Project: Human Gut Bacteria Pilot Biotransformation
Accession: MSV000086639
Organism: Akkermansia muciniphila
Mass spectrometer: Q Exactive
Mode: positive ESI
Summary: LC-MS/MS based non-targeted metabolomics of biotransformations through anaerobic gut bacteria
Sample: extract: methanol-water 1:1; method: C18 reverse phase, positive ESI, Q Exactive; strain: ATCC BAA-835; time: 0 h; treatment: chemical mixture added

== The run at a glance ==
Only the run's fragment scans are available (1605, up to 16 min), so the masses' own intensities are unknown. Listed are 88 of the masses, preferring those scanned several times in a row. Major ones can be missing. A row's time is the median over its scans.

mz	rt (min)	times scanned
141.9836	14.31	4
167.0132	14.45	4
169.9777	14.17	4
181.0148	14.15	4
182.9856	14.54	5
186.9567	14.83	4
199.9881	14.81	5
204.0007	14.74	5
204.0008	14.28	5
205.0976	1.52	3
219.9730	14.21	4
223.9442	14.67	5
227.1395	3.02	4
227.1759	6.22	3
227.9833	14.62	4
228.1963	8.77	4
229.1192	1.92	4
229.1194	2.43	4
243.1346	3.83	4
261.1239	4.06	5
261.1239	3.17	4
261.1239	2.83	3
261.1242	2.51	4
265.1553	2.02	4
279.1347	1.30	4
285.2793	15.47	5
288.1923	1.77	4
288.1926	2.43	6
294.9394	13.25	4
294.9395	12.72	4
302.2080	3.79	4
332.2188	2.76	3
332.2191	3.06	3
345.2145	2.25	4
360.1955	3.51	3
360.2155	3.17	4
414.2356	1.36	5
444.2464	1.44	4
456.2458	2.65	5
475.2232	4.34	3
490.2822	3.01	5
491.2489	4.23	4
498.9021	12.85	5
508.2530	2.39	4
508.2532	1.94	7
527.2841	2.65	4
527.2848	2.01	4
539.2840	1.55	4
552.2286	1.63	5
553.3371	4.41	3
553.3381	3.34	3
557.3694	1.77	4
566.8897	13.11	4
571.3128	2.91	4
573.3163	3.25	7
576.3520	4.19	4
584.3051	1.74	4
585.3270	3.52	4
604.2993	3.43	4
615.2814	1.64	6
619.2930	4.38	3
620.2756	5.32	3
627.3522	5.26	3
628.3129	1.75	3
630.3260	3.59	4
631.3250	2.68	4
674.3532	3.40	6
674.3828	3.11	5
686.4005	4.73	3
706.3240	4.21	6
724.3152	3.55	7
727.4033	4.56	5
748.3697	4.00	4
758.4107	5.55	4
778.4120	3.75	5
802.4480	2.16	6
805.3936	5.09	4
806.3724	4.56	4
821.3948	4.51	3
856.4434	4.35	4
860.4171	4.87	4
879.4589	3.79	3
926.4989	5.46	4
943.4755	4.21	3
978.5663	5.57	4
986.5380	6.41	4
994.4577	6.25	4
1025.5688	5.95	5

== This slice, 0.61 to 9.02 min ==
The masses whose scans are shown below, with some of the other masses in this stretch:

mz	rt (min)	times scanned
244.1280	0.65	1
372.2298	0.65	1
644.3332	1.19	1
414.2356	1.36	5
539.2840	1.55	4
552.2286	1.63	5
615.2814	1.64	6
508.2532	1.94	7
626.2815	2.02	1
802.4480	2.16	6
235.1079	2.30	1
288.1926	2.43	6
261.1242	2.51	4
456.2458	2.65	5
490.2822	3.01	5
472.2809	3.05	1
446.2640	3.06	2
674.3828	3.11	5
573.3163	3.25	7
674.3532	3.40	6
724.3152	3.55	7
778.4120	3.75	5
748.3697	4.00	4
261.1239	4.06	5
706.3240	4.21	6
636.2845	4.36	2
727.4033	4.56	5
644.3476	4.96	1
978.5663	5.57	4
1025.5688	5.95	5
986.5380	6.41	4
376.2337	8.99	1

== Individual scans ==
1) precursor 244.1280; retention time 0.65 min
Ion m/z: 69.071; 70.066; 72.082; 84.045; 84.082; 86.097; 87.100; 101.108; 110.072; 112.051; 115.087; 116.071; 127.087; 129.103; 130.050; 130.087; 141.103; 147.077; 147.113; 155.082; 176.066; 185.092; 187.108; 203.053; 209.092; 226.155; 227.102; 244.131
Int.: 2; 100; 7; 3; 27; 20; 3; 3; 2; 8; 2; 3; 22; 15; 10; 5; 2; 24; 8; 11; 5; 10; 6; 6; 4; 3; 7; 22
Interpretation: Fragments with one fitting formula: 155.082 C7H11N2O2+, 147.113 C6H15N2O2+, 147.077 C5H11N2O3+, 130.050 C5H8NO3+, 129.103 C6H13N2O+, 127.087 C6H11N2O+, 112.051 C4H6N3O+, 86.097 C5H12N+, 84.082 C5H10N+, 72.082 C4H10N+, 70.066 C4H8N+.

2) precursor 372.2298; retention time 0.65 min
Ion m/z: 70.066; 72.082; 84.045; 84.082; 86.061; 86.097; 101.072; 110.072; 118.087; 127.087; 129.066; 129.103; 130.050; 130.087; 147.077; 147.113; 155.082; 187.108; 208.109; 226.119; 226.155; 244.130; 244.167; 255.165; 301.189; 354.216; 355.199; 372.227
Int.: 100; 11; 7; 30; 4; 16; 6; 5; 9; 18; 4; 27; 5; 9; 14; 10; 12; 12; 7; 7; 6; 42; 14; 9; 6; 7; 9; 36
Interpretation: Fragments with one fitting formula: 155.082 C7H11N2O2+, 147.113 C6H15N2O2+, 147.077 C5H11N2O3+, 130.087 C6H12NO2+, 129.103 C6H13N2O+, 127.087 C6H11N2O+, 118.087 C5H12NO2+, 110.072 C5H8N3+, 101.072 C4H9N2O+, 86.097 C5H12N+, 84.082 C5H10N+, 84.045 C4H6NO+, 72.082 C4H10N+, 70.066 C4H8N+.

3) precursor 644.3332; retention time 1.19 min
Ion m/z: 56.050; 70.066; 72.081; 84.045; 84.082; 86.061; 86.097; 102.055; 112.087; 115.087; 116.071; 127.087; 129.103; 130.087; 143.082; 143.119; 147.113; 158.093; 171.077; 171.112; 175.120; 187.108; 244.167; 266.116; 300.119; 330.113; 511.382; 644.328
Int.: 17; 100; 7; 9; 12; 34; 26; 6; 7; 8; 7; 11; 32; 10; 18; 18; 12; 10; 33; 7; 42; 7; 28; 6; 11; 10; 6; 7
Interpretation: Fragments with one fitting formula: 171.077 C7H11N2O3+, 158.093 C6H12N3O2+, 147.113 C6H15N2O2+, 143.119 C7H15N2O+, 143.082 C6H11N2O2+, 130.087 C6H12NO2+, 129.103 C6H13N2O+, 127.087 C6H11N2O+, 116.071 C5H10NO2+, 115.087 C5H11N2O+, 112.087 C5H10N3+, 102.055 C4H8NO2+, 86.097 C5H12N+, 86.061 C4H8NO+, 84.082 C5H10N+, 84.045 C4H6NO+, 72.081 C4H10N+, 70.066 C4H8N+.

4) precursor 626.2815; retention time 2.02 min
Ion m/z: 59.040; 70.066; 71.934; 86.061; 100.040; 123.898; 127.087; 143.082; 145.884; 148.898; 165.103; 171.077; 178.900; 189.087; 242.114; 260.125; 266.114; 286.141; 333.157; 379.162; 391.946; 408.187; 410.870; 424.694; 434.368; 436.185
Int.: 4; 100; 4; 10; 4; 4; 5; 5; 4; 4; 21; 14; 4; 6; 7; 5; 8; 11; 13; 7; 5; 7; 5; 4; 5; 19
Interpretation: [M+Na]+ of C29H41N5O9; a weak lead is beta-casochemotide-1, CC(C)C(NC(=O)C1CCCN1C(=O)C(N)Cc1ccc(O)cc1)C(=O)NC(CCC(=O)O)C(=O)N1CCCC1C(=O)O or something close to it. (p = 0.69). Likely class: Polypeptides. Another ion of the same compound would help confirm this.
Peaks:
70.066 = C4H8N+
86.061 = C4H8NO+
100.040 = C4H6NO2+
127.087 = C6H11N2O+
143.082 = C6H11N2O2+
165.103 = C9H13N2O+
171.077 = C7H11N2O3+
189.087 = C7H13N2O4+
242.114 = C10H16N3O4+
260.125 = C10H18N3O5+
266.114 = C12H16N3O4+
286.141 = C12H20N3O5+
379.162 = C17H23N4O6+

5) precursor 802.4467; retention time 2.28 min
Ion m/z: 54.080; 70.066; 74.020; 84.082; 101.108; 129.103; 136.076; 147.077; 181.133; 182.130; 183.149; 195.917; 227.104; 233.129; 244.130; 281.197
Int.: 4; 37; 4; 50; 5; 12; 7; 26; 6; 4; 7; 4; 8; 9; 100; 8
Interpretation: [M+H]+ of C38H59N9O10; probably CC(NC(=O)C(N)CCCCN)C(=O)NC(C(=O)N1CCCC1C(=O)NC(Cc1ccc(O)cc1)C(=O)N1CCCC1C(=O)NC(CCC(N)=O)C(=O)O)C(C)C or a near isomer. (p = 0.70). Likely class: Carboxylic acids and derivatives.
Peaks:
70.066 = C4H8N+
84.082 = C5H10N+
101.108 = C5H13N2+
129.103 = C6H13N2O+
136.076 = C8H10NO+
147.077 = C5H11N2O3+
181.133 = C10H17N2O+
182.130 = C9H16N3O+
183.149 = C10H19N2O+
227.104 = C10H15N2O4+
233.129 = C13H17N2O2+
244.130 = C10H18N3O4+

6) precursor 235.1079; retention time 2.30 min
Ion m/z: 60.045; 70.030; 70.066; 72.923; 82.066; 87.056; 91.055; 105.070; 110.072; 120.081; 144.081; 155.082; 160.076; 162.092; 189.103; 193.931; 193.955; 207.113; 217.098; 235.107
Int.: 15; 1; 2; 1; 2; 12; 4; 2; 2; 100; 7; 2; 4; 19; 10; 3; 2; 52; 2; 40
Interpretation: [M+H]+ of C12H14N2O3; a weak lead is CYCLO(-PHE-SER), O=C1NC(Cc2ccccc2)C(=O)NC1CO or something close to it. (p = 0.63). Likely class: Carboxylic acids and derivatives.
Peaks:
60.045 = C2H6NO+
87.056 = C3H7N2O+
91.055 = C7H7+
120.081 = C8H10N+
144.081 = C10H10N+ (C2H5NO3 lost)
160.076 = C10H10NO+ (C2H5NO2 lost)
162.092 = C10H12NO+ (C2H3NO2 lost)
189.103 = C11H13N2O+ (CH2O2 lost)
207.113 = C11H15N2O2+ (CO lost)
235.107 = C12H15N2O3+ (precursor)

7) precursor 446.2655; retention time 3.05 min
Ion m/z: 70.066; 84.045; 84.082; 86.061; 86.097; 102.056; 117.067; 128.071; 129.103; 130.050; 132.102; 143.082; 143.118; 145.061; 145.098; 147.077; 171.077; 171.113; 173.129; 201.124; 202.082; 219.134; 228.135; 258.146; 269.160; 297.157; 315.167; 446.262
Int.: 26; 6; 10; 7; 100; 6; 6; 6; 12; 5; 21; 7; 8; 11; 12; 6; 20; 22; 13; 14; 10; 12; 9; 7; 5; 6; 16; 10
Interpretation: Candidate ion formulas, none certain: C24H36N3O5+ 0.85. If right, neutral C24H35N3O5, [M+H]+. Under C24H36N3O5+: peaks explained: 258.146 C11H20N3O4+, 228.135 C10H18N3O3+, 219.134 C9H19N2O4+, 202.082 C7H12N3O4+, 201.124 C9H17N2O3+, 173.129 C8H17N2O2+, 171.113 C8H15N2O2+, 171.077 C7H11N2O3+, 147.077 C5H11N2O3+, 145.098 C6H13N2O2+, 145.061 C5H9N2O3+, 143.118 C7H15N2O+, 143.082 C6H11N2O2+, 132.102 C6H14NO2+, 130.050 C5H8NO3+, 129.103 C6H13N2O+, 128.071 C6H10NO2+, 117.067 C4H9N2O2+, 102.056 C4H8NO2+, 86.097 C5H12N+, 86.061 C4H8NO+, 84.082 C5H10N+, 84.045 C4H6NO+, 70.066 C4H8N+.

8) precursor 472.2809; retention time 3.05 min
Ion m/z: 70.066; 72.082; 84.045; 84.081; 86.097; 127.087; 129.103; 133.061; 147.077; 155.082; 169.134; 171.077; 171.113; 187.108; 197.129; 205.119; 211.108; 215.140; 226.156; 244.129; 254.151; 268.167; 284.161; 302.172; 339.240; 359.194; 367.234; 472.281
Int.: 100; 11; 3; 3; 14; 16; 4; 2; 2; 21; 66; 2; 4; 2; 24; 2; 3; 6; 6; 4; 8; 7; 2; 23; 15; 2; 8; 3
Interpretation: Fragments with one fitting formula: 169.134 C9H17N2O+, 155.082 C7H11N2O2+, 127.087 C6H11N2O+, 86.097 C5H12N+, 72.082 C4H10N+, 70.066 C4H8N+. Candidate ion formulas, none certain: C26H38N3O5+ 0.10.

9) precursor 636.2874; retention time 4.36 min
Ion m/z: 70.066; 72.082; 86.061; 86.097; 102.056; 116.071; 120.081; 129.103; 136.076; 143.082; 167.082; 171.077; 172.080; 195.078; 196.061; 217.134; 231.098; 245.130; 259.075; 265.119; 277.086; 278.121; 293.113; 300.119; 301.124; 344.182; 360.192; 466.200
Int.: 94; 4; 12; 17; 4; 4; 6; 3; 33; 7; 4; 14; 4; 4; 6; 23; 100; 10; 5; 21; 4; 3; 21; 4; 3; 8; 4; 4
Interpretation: Likely formula C29H41N5O11 ([M+H]+, ion C29H42N5O11+). (p = 0.80).
Peaks:
70.066 = C4H8N+
86.061 = C4H8NO+
86.097 = C5H12N+
102.056 = C4H8NO2+
120.081 = C8H10N+
136.076 = C8H10NO+
143.082 = C6H11N2O2+
171.077 = C7H11N2O3+
196.061 = C9H10NO4+
217.134 = C13H17N2O+
231.098 = C9H15N2O5+
245.130 = C14H17N2O2+
265.119 = C13H17N2O4+
277.086 = C18H13O3+
293.113 = C14H17N2O5+
344.182 = C15H26N3O6+
360.192 = C19H26N3O4+

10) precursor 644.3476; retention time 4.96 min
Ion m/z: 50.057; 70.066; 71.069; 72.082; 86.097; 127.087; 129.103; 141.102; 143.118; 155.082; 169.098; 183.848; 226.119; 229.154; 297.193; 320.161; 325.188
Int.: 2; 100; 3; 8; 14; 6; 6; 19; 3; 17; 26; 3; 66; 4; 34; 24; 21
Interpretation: Fragments with one fitting formula: 169.098 C8H13N2O2+, 155.082 C7H11N2O2+, 129.103 C6H13N2O+, 127.087 C6H11N2O+, 86.097 C5H12N+, 72.082 C4H10N+, 70.066 C4H8N+.

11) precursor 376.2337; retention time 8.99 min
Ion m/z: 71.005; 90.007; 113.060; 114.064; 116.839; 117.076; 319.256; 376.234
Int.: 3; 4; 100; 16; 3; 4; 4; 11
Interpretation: Best ion formula, uncertain: C18H34NO7+. A better scan would help confirm this. (p = 0.77).
Peaks:
113.060 = C6H9O2+
376.234 = C18H34NO7+ (precursor)

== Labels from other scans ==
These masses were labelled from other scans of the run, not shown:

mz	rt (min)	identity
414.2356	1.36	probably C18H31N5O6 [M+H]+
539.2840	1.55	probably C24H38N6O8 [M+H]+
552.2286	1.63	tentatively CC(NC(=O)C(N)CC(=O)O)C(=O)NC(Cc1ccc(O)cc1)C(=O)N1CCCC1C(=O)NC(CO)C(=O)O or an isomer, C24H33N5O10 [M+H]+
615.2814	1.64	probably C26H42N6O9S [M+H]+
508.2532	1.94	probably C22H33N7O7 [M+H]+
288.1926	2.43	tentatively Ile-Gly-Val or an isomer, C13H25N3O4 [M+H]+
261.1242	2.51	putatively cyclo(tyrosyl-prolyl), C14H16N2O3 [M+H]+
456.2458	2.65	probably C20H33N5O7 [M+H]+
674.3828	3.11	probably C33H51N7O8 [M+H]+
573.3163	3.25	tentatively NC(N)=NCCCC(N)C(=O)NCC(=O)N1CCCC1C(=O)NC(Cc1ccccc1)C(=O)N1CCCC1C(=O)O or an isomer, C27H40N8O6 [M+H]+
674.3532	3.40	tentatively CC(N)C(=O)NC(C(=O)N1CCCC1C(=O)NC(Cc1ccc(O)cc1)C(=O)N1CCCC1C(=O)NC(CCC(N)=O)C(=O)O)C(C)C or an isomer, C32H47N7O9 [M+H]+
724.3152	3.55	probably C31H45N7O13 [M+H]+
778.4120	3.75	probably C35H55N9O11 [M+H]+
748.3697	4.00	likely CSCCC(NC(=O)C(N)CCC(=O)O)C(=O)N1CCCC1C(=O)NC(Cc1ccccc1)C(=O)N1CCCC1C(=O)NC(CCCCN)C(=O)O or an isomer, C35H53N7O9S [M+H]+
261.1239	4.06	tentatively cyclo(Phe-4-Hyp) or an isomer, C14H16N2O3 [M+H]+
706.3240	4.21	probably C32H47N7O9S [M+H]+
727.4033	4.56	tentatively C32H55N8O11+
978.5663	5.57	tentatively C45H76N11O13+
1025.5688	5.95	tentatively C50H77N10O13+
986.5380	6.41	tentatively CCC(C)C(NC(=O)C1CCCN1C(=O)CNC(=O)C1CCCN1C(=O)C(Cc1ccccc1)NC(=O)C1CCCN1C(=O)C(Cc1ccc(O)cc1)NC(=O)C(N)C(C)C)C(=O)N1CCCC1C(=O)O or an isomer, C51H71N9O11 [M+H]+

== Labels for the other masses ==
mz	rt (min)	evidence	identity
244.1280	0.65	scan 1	unassigned
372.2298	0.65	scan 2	unassigned
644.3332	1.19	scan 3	unassigned
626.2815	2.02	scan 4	tentatively beta-casochemotide-1 or an isomer, C29H41N5O9 [M+Na]+
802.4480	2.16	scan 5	likely CC(NC(=O)C(N)CCCCN)C(=O)NC(C(=O)N1CCCC1C(=O)NC(Cc1ccc(O)cc1)C(=O)N1CCCC1C(=O)NC(CCC(N)=O)C(=O)O)C(C)C or an isomer, C38H59N9O10 [M+H]+
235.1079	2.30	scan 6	tentatively CYCLO(-PHE-SER) or an isomer, C12H14N2O3 [M+H]+
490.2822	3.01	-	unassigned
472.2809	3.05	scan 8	unassigned
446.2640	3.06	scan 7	unassigned
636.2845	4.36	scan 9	probably C29H41N5O11 [M+H]+
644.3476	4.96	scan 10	unassigned
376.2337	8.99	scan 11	tentatively C18H34NO7+